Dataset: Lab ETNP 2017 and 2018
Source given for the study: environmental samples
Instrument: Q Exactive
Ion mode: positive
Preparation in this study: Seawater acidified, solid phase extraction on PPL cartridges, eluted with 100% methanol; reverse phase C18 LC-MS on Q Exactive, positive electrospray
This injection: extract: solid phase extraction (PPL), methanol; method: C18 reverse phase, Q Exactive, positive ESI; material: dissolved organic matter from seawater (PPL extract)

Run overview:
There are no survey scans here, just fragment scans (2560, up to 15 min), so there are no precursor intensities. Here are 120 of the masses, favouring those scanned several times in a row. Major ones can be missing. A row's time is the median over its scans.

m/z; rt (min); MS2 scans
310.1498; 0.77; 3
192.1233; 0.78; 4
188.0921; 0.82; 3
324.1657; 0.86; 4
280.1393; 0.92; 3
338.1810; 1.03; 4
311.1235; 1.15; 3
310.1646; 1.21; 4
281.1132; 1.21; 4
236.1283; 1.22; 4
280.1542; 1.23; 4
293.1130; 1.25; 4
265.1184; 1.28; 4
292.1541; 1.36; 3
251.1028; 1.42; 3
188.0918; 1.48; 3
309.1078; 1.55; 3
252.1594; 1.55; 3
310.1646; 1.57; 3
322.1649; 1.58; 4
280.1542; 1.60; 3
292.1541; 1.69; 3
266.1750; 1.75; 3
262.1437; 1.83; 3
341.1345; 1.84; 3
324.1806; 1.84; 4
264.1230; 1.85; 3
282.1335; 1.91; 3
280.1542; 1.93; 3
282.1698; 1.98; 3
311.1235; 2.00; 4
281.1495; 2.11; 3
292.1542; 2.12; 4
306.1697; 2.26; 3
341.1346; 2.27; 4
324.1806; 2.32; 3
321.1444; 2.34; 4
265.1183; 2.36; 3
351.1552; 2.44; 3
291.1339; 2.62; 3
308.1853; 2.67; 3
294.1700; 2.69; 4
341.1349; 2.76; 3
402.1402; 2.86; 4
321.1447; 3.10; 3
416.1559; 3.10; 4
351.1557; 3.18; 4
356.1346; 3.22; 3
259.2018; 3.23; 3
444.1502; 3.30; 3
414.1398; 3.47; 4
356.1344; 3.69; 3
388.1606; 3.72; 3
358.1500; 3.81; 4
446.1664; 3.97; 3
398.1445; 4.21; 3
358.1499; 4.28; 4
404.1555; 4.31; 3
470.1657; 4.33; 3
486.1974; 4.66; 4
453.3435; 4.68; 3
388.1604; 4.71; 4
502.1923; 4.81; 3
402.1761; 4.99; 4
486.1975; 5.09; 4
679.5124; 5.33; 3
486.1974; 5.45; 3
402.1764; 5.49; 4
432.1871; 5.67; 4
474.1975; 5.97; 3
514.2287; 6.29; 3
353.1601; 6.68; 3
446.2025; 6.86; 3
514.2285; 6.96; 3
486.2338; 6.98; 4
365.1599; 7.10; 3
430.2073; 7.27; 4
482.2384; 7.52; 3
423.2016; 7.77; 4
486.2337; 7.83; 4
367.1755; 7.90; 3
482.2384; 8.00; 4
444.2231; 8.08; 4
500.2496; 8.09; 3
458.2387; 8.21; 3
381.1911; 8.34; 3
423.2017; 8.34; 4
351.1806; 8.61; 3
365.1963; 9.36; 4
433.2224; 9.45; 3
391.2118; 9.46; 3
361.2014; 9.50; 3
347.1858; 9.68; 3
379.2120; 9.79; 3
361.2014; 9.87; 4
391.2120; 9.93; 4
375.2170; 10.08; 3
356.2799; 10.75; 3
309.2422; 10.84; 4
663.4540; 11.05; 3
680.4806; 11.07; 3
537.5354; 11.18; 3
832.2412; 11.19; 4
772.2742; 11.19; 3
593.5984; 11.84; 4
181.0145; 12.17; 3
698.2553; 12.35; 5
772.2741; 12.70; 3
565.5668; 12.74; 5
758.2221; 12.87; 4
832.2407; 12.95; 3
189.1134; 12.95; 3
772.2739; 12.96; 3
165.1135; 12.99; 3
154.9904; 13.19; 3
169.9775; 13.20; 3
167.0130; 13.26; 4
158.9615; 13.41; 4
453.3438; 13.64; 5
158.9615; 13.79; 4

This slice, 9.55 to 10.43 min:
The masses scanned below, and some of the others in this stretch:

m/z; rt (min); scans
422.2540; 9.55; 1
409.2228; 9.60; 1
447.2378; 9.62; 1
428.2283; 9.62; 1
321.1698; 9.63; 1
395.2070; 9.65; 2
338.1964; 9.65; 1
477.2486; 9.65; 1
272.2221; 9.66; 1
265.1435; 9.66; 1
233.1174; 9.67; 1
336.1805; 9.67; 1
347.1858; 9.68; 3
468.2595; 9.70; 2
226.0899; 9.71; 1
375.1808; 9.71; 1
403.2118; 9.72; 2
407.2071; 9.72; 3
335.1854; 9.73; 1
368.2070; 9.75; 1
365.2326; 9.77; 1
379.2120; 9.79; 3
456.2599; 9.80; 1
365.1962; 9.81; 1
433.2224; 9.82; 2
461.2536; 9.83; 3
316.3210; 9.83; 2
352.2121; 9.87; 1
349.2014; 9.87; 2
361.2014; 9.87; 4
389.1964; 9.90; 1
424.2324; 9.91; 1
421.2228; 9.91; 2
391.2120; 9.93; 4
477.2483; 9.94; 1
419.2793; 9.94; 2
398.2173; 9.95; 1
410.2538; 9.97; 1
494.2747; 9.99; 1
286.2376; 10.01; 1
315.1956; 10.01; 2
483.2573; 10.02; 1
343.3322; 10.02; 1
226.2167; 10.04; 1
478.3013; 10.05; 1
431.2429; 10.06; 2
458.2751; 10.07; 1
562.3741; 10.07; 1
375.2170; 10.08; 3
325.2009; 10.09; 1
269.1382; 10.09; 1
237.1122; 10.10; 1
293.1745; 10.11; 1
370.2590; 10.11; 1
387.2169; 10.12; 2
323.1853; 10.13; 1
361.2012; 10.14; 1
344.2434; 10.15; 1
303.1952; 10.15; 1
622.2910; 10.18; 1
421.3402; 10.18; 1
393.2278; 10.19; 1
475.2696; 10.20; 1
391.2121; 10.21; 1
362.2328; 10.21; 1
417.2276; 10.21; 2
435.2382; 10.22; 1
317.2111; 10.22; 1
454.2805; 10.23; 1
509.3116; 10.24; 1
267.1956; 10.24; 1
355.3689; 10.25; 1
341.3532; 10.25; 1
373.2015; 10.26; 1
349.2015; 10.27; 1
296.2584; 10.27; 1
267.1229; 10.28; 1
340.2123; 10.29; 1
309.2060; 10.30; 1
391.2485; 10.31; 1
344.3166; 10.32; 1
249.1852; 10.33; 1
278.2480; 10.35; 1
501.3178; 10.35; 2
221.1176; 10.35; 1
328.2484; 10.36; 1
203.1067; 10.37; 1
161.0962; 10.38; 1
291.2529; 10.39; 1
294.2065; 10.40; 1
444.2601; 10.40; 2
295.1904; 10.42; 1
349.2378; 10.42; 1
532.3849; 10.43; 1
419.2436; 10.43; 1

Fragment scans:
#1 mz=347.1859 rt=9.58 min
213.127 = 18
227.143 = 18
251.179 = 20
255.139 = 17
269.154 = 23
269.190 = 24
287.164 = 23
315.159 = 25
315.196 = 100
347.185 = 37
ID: Ion formula C20H27O5+; adduct and structure open. A better scan would help confirm this. (p = 0.98).
Annotated peaks: 347.185 C20H27O5+ (precursor); 315.159 C19H23O4+ (loss of CH4O); 287.164 C18H23O3+ (loss of C2H4O2); 269.190 C19H25O+ (loss of CH2O4); 269.154 C18H21O2+ (loss of C2H6O3); 255.139 C17H19O2+ (loss of C3H8O3); 251.179 C19H23+ (loss of CH4O5); 227.143 C16H19O+; 213.127 C15H17O+

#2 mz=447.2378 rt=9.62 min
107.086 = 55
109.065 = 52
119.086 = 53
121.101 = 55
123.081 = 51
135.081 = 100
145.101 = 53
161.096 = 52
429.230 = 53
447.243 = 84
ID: Ion formula C25H35O7+; adduct and structure open. (p = 0.98).
Ranked candidates for C25H34O7 [M+H]+: Atranone U, COC1(C)OC2C(C)=CCC3=C(C(C)C)C(O)C(=O)OC3(C)CCC(C)=C3OC(=O)C1C32: 0.07; Atranone B, COC1=C(C(C)C)C2CC=C(C)C3OC(C)(O)C4C(=O)OC(=C(C)CCC2(C)OC1=O)C34: 0.07; C=C1C2CCC3(C)C(C(C)=O)OC(=O)CC13OC1CC(=O)C(C)(C)C(CC(=O)OC)C12C: 0.06; none of these: 0.80
Annotated peaks: 447.243 C25H35O7+ (precursor); 161.096 C11H13O+; 145.101 C11H13+; 135.081 C9H11O+; 123.081 C8H11O+; 121.101 C9H13+; 119.086 C9H11+; 109.065 C7H9O+; 107.086 C8H11+

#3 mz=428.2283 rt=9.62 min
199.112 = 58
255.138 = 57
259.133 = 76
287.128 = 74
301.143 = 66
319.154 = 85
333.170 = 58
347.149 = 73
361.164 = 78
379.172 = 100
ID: Likely formula C21H30O8 ([M+NH4]+, ion C21H34NO8+). (p = 0.92).
Annotated peaks: 361.164 C20H25O6+; 347.149 C19H23O6+; 333.170 C19H25O5+; 319.154 C18H23O5+; 301.143 C18H21O4+; 199.112 C14H15O+

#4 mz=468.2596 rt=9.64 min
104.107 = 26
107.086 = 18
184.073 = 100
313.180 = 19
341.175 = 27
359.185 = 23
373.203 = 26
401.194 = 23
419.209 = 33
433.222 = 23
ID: Precursor loses H2O + NH3 to 433.222. Small ions: 107.086 C8H11+, 104.107 C5H14NO+. Commonly read as 104.107 (choline), though other structures fit.

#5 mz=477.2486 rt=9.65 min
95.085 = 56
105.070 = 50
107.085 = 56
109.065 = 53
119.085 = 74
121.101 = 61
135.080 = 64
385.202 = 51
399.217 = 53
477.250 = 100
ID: Likely formula C26H36O8 ([M+H]+, ion C26H37O8+). (p = 0.82).
Annotated peaks: 477.250 C26H37O8+ (precursor); 399.217 C24H31O5+ (loss of C2H6O3); 385.202 C23H29O5+ (loss of C3H8O3); 135.080 C9H11O+; 121.101 C9H13+; 119.085 C9H11+; 109.065 C7H9O+; 107.085 C8H11+; 105.070 C8H9+; 95.085 C7H11+

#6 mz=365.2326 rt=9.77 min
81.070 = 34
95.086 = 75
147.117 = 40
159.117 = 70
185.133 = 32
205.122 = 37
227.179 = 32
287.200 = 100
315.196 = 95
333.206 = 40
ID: Likely formula C21H32O5 ([M+H]+, ion C21H33O5+). (p = 0.81).
Annotated peaks: 333.206 C20H29O4+ (loss of CH4O); 315.196 C20H27O3+; 287.200 C19H27O2+ (loss of C2H6O3); 227.179 C17H23+; 205.122 C13H17O2+; 185.133 C14H17+; 159.117 C12H15+; 147.117 C11H15+; 95.086 C7H11+; 81.070 C6H9+

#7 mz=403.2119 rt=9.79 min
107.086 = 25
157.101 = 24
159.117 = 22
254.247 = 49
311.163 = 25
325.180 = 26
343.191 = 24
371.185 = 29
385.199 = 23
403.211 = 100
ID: Ion formula C23H31O6+; adduct and structure open. (p = 1.00).
Annotated peaks: 403.211 C23H31O6+ (precursor); 371.185 C22H27O5+ (loss of CH4O); 343.191 C21H27O4+ (loss of C2H4O2); 325.180 C21H25O3+ (loss of C2H6O3); 311.163 C20H23O3+ (loss of C3H8O3); 159.117 C12H15+; 157.101 C12H13+; 107.086 C8H11+

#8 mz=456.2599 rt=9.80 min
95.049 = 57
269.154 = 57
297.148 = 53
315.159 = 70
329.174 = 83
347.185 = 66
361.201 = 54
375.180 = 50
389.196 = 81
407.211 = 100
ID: Likely formula C23H34O8 ([M+NH4]+, ion C23H38NO8+). (p = 0.93).
Annotated peaks: 389.196 C22H29O6+; 375.180 C21H27O6+; 361.201 C21H29O5+; 347.185 C20H27O5+; 329.174 C20H25O4+; 95.049 C6H7O+

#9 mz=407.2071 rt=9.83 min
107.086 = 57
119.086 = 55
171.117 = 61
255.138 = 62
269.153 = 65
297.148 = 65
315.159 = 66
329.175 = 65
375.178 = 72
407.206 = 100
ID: Likely formula C22H30O7 ([M+H]+, ion C22H31O7+). (p = 0.86).
Annotated peaks: 407.206 C22H31O7+ (precursor); 329.175 C20H25O4+ (loss of C2H6O3); 315.159 C19H23O4+ (loss of C3H8O3); 297.148 C19H21O3+; 269.153 C18H21O2+; 255.138 C17H19O2+; 171.117 C13H15+; 119.086 C9H11+; 107.086 C8H11+

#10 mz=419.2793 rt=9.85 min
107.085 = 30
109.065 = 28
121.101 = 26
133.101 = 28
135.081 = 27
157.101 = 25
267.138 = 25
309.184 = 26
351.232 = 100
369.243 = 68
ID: Likely formula C25H38O5 ([M+H]+, ion C25H39O5+). (p = 0.86).
Annotated peaks: 369.243 C24H33O3+; 351.232 C24H31O2+; 157.101 C12H13+; 135.081 C9H11O+; 133.101 C10H13+; 121.101 C9H13+; 109.065 C7H9O+; 107.085 C8H11+

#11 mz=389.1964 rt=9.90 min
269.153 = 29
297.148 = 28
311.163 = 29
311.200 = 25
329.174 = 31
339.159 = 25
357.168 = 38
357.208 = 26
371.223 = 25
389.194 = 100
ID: Ion formula C22H29O6+; adduct and structure open. (p = 1.00).
Annotated peaks: 389.194 C22H29O6+ (precursor); 339.159 C21H23O4+; 329.174 C20H25O4+ (loss of C2H4O2); 311.200 C21H27O2+ (loss of CH2O4); 311.163 C20H23O3+ (loss of C2H6O3); 297.148 C19H21O3+ (loss of C3H8O3); 269.153 C18H21O2+

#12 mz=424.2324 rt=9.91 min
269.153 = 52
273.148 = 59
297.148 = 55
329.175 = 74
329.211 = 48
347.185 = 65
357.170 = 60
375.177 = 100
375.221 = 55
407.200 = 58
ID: Ion formula probably C22H34NO7+. (p = 0.79).
Annotated peaks: 357.170 C21H25O5+; 347.185 C20H27O5+ (loss of C2H7NO2); 329.211 C21H29O3+ (loss of CH5NO4); 329.175 C20H25O4+; 297.148 C19H21O3+; 273.148 C17H21O3+

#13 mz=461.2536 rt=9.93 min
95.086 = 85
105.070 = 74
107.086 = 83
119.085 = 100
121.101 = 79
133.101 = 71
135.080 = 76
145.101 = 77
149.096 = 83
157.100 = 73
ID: Ion formula probably C26H37O7+. (p = 0.83).
Annotated peaks: 157.100 C12H13+; 149.096 C10H13O+; 145.101 C11H13+; 135.080 C9H11O+; 133.101 C10H13+; 121.101 C9H13+; 119.085 C9H11+; 107.086 C8H11+; 105.070 C8H9+; 95.086 C7H11+

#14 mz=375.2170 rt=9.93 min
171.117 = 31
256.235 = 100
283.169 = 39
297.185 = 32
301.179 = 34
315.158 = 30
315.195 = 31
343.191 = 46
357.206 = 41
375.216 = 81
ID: Ion formula C22H31O5+; adduct and structure open. (p = 1.00).
Annotated peaks: 375.216 C22H31O5+ (precursor); 357.206 C22H29O4+ (loss of H2O); 343.191 C21H27O4+ (loss of CH4O); 315.195 C20H27O3+ (loss of C2H4O2); 315.158 C19H23O4+ (loss of C3H8O); 301.179 C19H25O3+ (loss of C3H6O2); 297.185 C20H25O2+ (loss of C2H6O3); 283.169 C19H23O2+ (loss of C3H8O3); 171.117 C13H15+

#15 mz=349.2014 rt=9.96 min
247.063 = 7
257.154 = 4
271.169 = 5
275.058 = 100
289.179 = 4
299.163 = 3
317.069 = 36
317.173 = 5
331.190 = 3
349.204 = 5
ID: Likely formula C20H28O5 ([M+H]+, ion C20H29O5+). Much of the strong signal is not assigned to this ion.

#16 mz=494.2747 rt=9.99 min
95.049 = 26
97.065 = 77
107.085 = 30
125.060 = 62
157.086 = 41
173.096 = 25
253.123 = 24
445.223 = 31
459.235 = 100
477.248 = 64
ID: Ion formula probably C26H40NO8+. (p = 0.87).
Annotated peaks: 477.248 C26H37O8+ (loss of NH3); 445.223 C25H33O7+; 253.123 C17H17O2+; 173.096 C12H13O+; 157.086 C8H13O3+; 125.060 C7H9O2+; 107.085 C8H11+; 97.065 C6H9O+; 95.049 C6H7O+

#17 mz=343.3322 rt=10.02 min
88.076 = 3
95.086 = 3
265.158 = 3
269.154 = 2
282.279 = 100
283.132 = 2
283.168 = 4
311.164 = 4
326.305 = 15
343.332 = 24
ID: Likely formula C20H42N2O2 ([M+H]+, ion C20H43N2O2+). (p = 0.95).
Annotated peaks: 343.332 C20H43N2O2+ (precursor); 326.305 C20H40NO2+ (loss of NH3); 282.279 C18H36NO+ (loss of C2H7NO)

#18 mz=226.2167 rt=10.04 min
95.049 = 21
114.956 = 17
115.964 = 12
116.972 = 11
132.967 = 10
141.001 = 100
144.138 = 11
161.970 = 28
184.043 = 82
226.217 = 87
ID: Ion formula probably C14H28NO+. A better scan would help confirm this. Much of the strong signal is not assigned to this ion.

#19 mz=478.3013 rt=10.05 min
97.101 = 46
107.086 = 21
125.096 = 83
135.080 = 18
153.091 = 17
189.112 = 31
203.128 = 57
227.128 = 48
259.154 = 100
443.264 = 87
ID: Ion formula probably C23H44NO9+.
Annotated peaks: 443.264 C23H39O8+ (loss of H2O + NH3); 259.154 C13H23O5+; 227.128 C12H19O4+; 203.128 C10H19O4+; 189.112 C9H17O4+; 153.091 C9H13O2+; 135.080 C9H11O+; 125.096 C8H13O+; 107.086 C8H11+; 97.101 C7H13+

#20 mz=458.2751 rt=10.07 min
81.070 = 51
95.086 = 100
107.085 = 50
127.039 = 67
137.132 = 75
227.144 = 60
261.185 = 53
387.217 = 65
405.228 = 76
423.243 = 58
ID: Ion formula probably C23H40NO8+. (p = 0.54).
Annotated peaks: 405.228 C23H33O6+ (loss of 2 H2O + NH3); 387.217 C23H31O5+; 261.185 C17H25O2+; 227.144 C16H19O+; 137.132 C10H17+; 127.039 C6H7O3+; 107.085 C8H11+; 95.086 C7H11+; 81.070 C6H9+

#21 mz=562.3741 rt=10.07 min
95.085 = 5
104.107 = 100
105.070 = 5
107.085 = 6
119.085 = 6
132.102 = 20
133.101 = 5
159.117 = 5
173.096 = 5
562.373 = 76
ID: Tentatively LDGCC 22:6, CCC=CCC=CCC=CCC=CCC=CCC=CCCC(=O)OCC(O)COC(OCC[N+](C)(C)C)C(=O)[O-] or a related isomer (C32H51NO7, [M+H]+). (p = 0.63).
Annotated peaks: 562.373 C32H52NO7+ (precursor); 173.096 C12H13O+; 159.117 C12H15+; 133.101 C10H13+; 132.102 C6H14NO2+; 119.085 C9H11+; 107.085 C8H11+; 105.070 C8H9+; 104.107 C5H14NO+; 95.085 C7H11+

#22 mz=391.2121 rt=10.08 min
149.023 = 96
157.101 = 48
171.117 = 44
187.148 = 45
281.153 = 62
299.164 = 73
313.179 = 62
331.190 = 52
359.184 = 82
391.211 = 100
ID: Likely formula C22H30O6 ([M+H]+, ion C22H31O6+). (p = 0.82).
Annotated peaks: 391.211 C22H31O6+ (precursor); 359.184 C21H27O5+ (loss of CH4O); 331.190 C20H27O4+ (loss of C2H4O2); 313.179 C20H25O3+ (loss of C2H6O3); 299.164 C19H23O3+ (loss of C3H8O3); 281.153 C19H21O2+; 187.148 C14H19+; 171.117 C13H15+; 157.101 C12H13+; 149.023 C8H5O3+

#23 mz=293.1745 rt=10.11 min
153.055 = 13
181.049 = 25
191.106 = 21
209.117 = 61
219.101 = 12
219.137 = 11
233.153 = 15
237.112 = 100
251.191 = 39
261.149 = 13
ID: Likely formula C17H24O4 ([M+H]+, ion C17H25O4+). (p = 0.85).
Annotated peaks: 261.149 C16H21O3+ (loss of CH4O); 237.112 C13H17O4+ (loss of C4H8); 233.153 C15H21O2+ (loss of C2H4O2); 219.101 C13H15O3+ (loss of C4H10O); 209.117 C12H17O3+ (loss of C5H8O); 191.106 C12H15O2+; 181.049 C9H9O4+; 153.055 C8H9O3+

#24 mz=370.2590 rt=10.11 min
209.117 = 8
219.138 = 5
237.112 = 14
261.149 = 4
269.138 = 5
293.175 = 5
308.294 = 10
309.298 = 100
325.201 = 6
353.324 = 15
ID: Ion formula probably C20H36NO5+. A better scan would help confirm this. Much of the strong signal is not assigned to this ion.

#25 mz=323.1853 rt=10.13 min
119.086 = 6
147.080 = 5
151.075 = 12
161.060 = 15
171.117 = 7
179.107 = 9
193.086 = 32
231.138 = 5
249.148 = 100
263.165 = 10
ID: Likely formula C18H26O5 ([M+H]+, ion C18H27O5+). (p = 0.86).
Annotated peaks: 263.165 C16H23O3+ (loss of C2H4O2); 249.148 C15H21O3+ (loss of C3H6O2); 231.138 C15H19O2+ (loss of C3H8O3); 193.086 C11H13O3+; 179.107 C11H15O2+; 171.117 C13H15+; 161.060 C10H9O2+; 151.075 C9H11O2+; 147.080 C10H11O+; 119.086 C9H11+

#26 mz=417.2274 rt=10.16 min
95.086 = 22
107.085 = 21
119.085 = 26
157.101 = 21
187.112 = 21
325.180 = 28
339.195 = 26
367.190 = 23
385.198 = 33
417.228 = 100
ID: Ion formula probably C24H33O6+. (p = 0.87).
Annotated peaks: 417.228 C24H33O6+ (precursor); 367.190 C23H27O4+; 339.195 C22H27O3+ (loss of C2H6O3); 325.180 C21H25O3+ (loss of C3H8O3); 187.112 C13H15O+; 157.101 C12H13+; 119.085 C9H11+; 107.085 C8H11+; 95.086 C7H11+

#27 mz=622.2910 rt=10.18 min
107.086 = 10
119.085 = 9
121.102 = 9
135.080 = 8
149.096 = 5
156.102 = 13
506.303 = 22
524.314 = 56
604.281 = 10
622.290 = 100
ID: Candidate ion formulas, none certain: C33H46NNaO7P+ 0.22; C35H45NO7P+ 0.17. Precursor loses H2O to 604.281, H3PO4 to 524.314. Small ions: 156.102 C8H14NO2+, 149.096 C10H13O+, 135.080 C9H11O+, 121.102 C9H13+, 119.085 C9H11+, 107.086 C8H11+.

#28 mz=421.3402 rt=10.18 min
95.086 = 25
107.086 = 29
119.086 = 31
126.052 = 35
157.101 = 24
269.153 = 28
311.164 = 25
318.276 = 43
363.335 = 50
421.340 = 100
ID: Likely formula C23H46N2O3 ([M+Na]+, ion C23H46N2NaO3+). A better scan would help confirm this. (p = 0.83).
Ranked candidates for C23H46N2O3 [M+Na]+: pendecamaine, CCCCCCCCCCCCCCCC(=O)NCCC[N+](C)(C)CC(=O)[O-]: 0.40; none of these: 0.60
Annotated peaks: 421.340 C23H46N2NaO3+ (precursor); 363.335 C21H44N2NaO+ (loss of C2H2O2); 318.276 C19H37NNaO+; 157.101 C12H13+; 126.052 C4H9NNaO2+; 119.086 C9H11+; 107.086 C8H11+; 95.086 C7H11+

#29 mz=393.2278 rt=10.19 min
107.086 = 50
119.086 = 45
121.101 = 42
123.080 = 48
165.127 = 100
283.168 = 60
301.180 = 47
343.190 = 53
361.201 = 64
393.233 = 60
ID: Candidate ion formulas, none certain: C22H33O6+ 0.84. Assuming C22H33O6+: peaks explained: 361.201 C21H29O5+, 343.190 C21H27O4+, 301.180 C19H25O3+, 283.168 C19H23O2+, 165.127 C11H17O+, 123.080 C8H11O+, 121.101 C9H13+, 119.086 C9H11+, 107.086 C8H11+. Precursor loses CH4O to 361.201.

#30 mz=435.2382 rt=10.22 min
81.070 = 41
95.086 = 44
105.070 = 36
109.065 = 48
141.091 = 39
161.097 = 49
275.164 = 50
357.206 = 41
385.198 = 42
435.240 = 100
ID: Ion formula C24H35O7+; adduct and structure open. (p = 0.99).
Annotated peaks: 435.240 C24H35O7+ (precursor); 357.206 C22H29O4+ (loss of C2H6O3); 275.164 C17H23O3+; 161.097 C11H13O+; 141.091 C8H13O2+; 109.065 C7H9O+; 105.070 C8H9+; 95.086 C7H11+; 81.070 C6H9+

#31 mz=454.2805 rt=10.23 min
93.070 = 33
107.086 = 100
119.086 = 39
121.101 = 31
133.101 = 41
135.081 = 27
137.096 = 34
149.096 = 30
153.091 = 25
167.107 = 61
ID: Likely formula C24H36O7 ([M+NH4]+, ion C24H40NO7+). (p = 0.99).
Annotated peaks: 167.107 C10H15O2+; 153.091 C9H13O2+; 149.096 C10H13O+; 137.096 C9H13O+; 135.081 C9H11O+; 133.101 C10H13+; 121.101 C9H13+; 119.086 C9H11+; 107.086 C8H11+; 93.070 C7H9+

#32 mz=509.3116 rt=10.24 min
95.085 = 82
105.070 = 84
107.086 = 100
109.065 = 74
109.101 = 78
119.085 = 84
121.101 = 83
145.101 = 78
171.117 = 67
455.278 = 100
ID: Ion formula probably C28H45O8+. (p = 0.80).
Annotated peaks: 455.278 C28H39O5+ (loss of 3 H2O); 171.117 C13H15+; 145.101 C11H13+; 121.101 C9H13+; 119.085 C9H11+; 109.101 C8H13+; 109.065 C7H9O+; 107.086 C8H11+; 105.070 C8H9+; 95.085 C7H11+

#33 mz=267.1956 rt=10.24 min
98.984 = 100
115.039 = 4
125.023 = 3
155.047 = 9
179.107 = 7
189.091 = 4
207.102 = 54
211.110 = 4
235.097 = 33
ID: Ion formula C16H27O3+; adduct and structure open. A better scan would help confirm this. Much of the strong signal is not assigned to this ion.

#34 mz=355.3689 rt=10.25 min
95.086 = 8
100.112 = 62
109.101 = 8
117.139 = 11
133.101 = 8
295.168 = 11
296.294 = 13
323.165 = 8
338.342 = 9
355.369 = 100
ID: Tentatively N-(6-aminohexyl)hexadecanamide, CCCCCCCCCCCCCCCC(=O)NCCCCCCN or a related isomer (C22H46N2O, [M+H]+). (p = 0.52).
Ranked candidates for C22H46N2O [M+H]+: N-(6-aminohexyl)hexadecanamide, CCCCCCCCCCCCCCCC(=O)NCCCCCCN: 0.23; none of these: 0.77
Annotated peaks: 355.369 C22H47N2O+ (precursor); 338.342 C22H44NO+ (loss of NH3); 296.294 C19H38NO+ (loss of C3H9N); 133.101 C10H13+; 117.139 C6H17N2+; 109.101 C8H13+; 100.112 C6H14N+; 95.086 C7H11+

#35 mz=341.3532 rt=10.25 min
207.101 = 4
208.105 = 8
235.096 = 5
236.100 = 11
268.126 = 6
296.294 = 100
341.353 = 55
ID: Tentatively N-[3-(dimethylamino)propyl]hexadecanamide, CCCCCCCCCCCCCCCC(=O)NCCCN(C)C or a related isomer (C21H44N2O, [M+H]+). (p = 0.57). Class: Fatty Acyls.
Annotated peaks: 341.353 C21H45N2O+ (precursor); 296.294 C19H38NO+ (loss of C2H7N)

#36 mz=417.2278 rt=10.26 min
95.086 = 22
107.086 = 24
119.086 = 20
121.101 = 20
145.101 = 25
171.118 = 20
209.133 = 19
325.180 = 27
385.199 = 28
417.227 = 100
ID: Ion formula C24H33O6+; adduct and structure open. (p = 0.99).
Annotated peaks: 417.227 C24H33O6+ (precursor); 325.180 C21H25O3+ (loss of C3H8O3); 209.133 C16H17+; 171.118 C13H15+; 145.101 C11H13+; 121.101 C9H13+; 119.086 C9H11+; 107.086 C8H11+; 95.086 C7H11+

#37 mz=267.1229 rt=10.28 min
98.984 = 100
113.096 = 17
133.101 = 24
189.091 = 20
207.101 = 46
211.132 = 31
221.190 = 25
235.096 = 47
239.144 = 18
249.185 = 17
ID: Ion formula probably C14H19O5+. (p = 0.75).
Annotated peaks: 235.096 C13H15O4+ (loss of CH4O); 207.101 C12H15O3+ (loss of C2H4O2); 189.091 C12H13O2+ (loss of C2H6O3); 133.101 C10H13+; 113.096 C7H13O+

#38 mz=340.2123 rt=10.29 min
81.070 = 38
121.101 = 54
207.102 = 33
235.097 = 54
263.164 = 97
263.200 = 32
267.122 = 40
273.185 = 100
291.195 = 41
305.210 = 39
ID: Ion formula probably C18H30NO5+. (p = 0.72).
Ranked candidates: C=C1CCC2C(C)(COC(C)=O)C(=O)CCC2(C)C1C(=O)OC as [M+NH4]+: 0.20; CCNC(=O)OC1CCC2(C)C3CC(=O)OC3CCC2C1(C)CO as [M+H]+: 0.03; none of these: 0.77
Annotated peaks: 267.122 C14H19O5+ (loss of C4H11N); 263.200 C17H27O2+ (loss of CH3NO3); 263.164 C16H23O3+ (loss of C2H7NO2); 207.102 C12H15O3+; 121.101 C9H13+; 81.070 C6H9+

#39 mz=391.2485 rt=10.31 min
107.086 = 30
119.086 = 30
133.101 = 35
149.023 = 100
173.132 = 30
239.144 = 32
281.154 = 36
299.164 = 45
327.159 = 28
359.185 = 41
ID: Ion formula probably C23H35O5+. (p = 0.54).
Annotated peaks: 173.132 C13H17+; 149.023 C8H5O3+; 133.101 C10H13+; 119.086 C9H11+; 107.086 C8H11+

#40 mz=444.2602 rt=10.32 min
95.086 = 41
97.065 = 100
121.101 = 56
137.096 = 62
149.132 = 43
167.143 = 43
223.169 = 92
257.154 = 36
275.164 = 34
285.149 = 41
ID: Likely formula C22H34O8 ([M+NH4]+, ion C22H38NO8+). A better scan would help confirm this. (p = 0.86).
Annotated peaks: 223.169 C14H23O2+; 167.143 C11H19O+; 149.132 C11H17+; 137.096 C9H13O+; 121.101 C9H13+; 97.065 C6H9O+; 95.086 C7H11+

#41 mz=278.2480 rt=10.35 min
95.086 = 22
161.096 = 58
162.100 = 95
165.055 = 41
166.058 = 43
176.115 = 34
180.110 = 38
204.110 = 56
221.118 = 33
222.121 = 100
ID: Ion formula probably C18H32NO+. Much of the strong signal is not assigned to this ion.

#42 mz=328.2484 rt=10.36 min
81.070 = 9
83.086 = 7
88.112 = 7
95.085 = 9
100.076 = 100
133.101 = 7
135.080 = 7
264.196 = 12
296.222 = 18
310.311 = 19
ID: Ion formula probably C18H34NO4+. (p = 0.84).
Annotated peaks: 296.222 C17H30NO3+ (loss of CH4O); 264.196 C16H26NO2+; 135.080 C9H11O+; 133.101 C10H13+; 100.076 C5H10NO+; 95.085 C7H11+; 88.112 C5H14N+; 83.086 C6H11+; 81.070 C6H9+

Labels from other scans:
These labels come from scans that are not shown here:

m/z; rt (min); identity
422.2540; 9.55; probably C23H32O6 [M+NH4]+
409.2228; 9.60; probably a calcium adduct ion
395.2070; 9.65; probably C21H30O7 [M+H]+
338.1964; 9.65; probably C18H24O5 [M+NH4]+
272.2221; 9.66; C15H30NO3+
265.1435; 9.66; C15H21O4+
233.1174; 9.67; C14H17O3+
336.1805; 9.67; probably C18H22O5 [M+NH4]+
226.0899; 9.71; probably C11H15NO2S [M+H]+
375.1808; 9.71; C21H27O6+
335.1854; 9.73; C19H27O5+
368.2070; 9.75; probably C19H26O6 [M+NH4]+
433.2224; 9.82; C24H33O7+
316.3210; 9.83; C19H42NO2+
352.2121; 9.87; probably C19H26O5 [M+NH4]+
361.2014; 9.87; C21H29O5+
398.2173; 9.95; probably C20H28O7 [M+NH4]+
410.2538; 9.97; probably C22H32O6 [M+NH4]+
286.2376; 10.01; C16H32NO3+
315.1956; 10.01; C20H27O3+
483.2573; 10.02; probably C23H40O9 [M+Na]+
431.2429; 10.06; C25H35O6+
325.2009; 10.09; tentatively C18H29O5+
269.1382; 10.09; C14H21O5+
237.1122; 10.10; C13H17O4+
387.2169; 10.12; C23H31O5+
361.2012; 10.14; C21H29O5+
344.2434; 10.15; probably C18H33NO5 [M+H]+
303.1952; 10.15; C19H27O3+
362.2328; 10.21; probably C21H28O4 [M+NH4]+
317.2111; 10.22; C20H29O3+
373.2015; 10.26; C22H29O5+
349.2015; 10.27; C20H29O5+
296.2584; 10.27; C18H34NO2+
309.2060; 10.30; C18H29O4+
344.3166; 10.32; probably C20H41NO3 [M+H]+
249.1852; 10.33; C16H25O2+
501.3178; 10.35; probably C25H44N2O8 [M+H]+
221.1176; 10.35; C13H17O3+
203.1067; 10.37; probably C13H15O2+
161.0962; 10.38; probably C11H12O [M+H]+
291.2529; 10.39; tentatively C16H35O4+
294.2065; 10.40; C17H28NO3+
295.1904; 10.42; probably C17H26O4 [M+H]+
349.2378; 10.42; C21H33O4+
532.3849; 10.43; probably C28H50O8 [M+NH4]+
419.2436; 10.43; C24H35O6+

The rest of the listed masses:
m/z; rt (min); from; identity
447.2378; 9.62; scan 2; C25H35O7+
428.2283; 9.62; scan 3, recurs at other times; probably C21H30O8 [M+NH4]+ (perhaps background, or a peak's tail)
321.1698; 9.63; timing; probably [M+H]+ of the molecule that gives 338.1964 (C18H24O5)
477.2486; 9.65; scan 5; probably C26H36O8 [M+H]+
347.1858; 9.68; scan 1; probably C20H27O5+
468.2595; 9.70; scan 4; unlabelled
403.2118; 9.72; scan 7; C23H31O6+
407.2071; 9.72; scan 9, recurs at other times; probably C22H30O7 [M+H]+ (perhaps background, or a peak's tail)
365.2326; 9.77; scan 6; probably C21H32O5 [M+H]+
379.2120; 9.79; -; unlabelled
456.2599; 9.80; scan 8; probably C23H34O8 [M+NH4]+
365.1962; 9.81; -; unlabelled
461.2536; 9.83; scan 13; tentatively C26H37O7+
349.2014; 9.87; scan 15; probably C20H28O5 [M+H]+ (the spectrum may be mixed)
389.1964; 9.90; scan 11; C22H29O6+
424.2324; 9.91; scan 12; tentatively C22H34NO7+
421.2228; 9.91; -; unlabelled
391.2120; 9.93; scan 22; probably C22H30O6 [M+H]+
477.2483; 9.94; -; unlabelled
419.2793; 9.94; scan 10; probably C25H38O5 [M+H]+
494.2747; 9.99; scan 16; tentatively C26H40NO8+
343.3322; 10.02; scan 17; probably C20H42N2O2 [M+H]+
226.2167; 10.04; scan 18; tentatively C14H28NO+ (the spectrum may be mixed)
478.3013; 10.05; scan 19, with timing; probably [M+NH4]+ of the molecule that gives 483.2573 (C23H40O9)
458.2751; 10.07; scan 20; tentatively C23H40NO8+
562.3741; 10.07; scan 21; tentatively LDGCC 22:6 or an isomer, C32H51NO7 [M+H]+
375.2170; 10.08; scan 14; C22H31O5+
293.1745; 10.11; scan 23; probably C17H24O4 [M+H]+
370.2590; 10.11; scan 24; tentatively C20H36NO5+ (the spectrum may be mixed)
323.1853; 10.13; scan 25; probably C18H26O5 [M+H]+
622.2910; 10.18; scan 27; unlabelled
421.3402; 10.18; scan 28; probably C23H46N2O3 [M+Na]+
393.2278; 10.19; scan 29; unlabelled
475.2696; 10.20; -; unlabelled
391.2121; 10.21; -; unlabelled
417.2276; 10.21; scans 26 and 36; tentatively C24H33O6+
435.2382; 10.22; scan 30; C24H35O7+
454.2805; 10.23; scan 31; probably C24H36O7 [M+NH4]+
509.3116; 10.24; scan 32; tentatively C28H45O8+
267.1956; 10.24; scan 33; probably C16H27O3+ (the spectrum may be mixed)
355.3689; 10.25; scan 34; tentatively N-(6-aminohexyl)hexadecanamide or an isomer, C22H46N2O [M+H]+, usually a lab contaminant
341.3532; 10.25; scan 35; tentatively N-[3-(dimethylamino)propyl]hexadecanamide or an isomer, C21H44N2O [M+H]+, usually a lab contaminant
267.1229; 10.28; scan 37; tentatively C14H19O5+
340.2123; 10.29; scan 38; tentatively C18H30NO5+
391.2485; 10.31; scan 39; tentatively C23H35O5+
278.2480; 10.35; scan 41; tentatively C18H32NO+ (the spectrum may be mixed)
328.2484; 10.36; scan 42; tentatively C18H34NO4+
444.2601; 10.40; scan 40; probably C22H34O8 [M+NH4]+

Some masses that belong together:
- At 9.65 min, 2 masses probably come from one molecule, C18H24O5: 338.1964 [M+NH4]+ and 321.1698 [M+H]+.
- At 10.02 min, 2 masses probably come from one molecule, C23H40O9: 483.2573 [M+Na]+ and 478.3013 [M+NH4]+.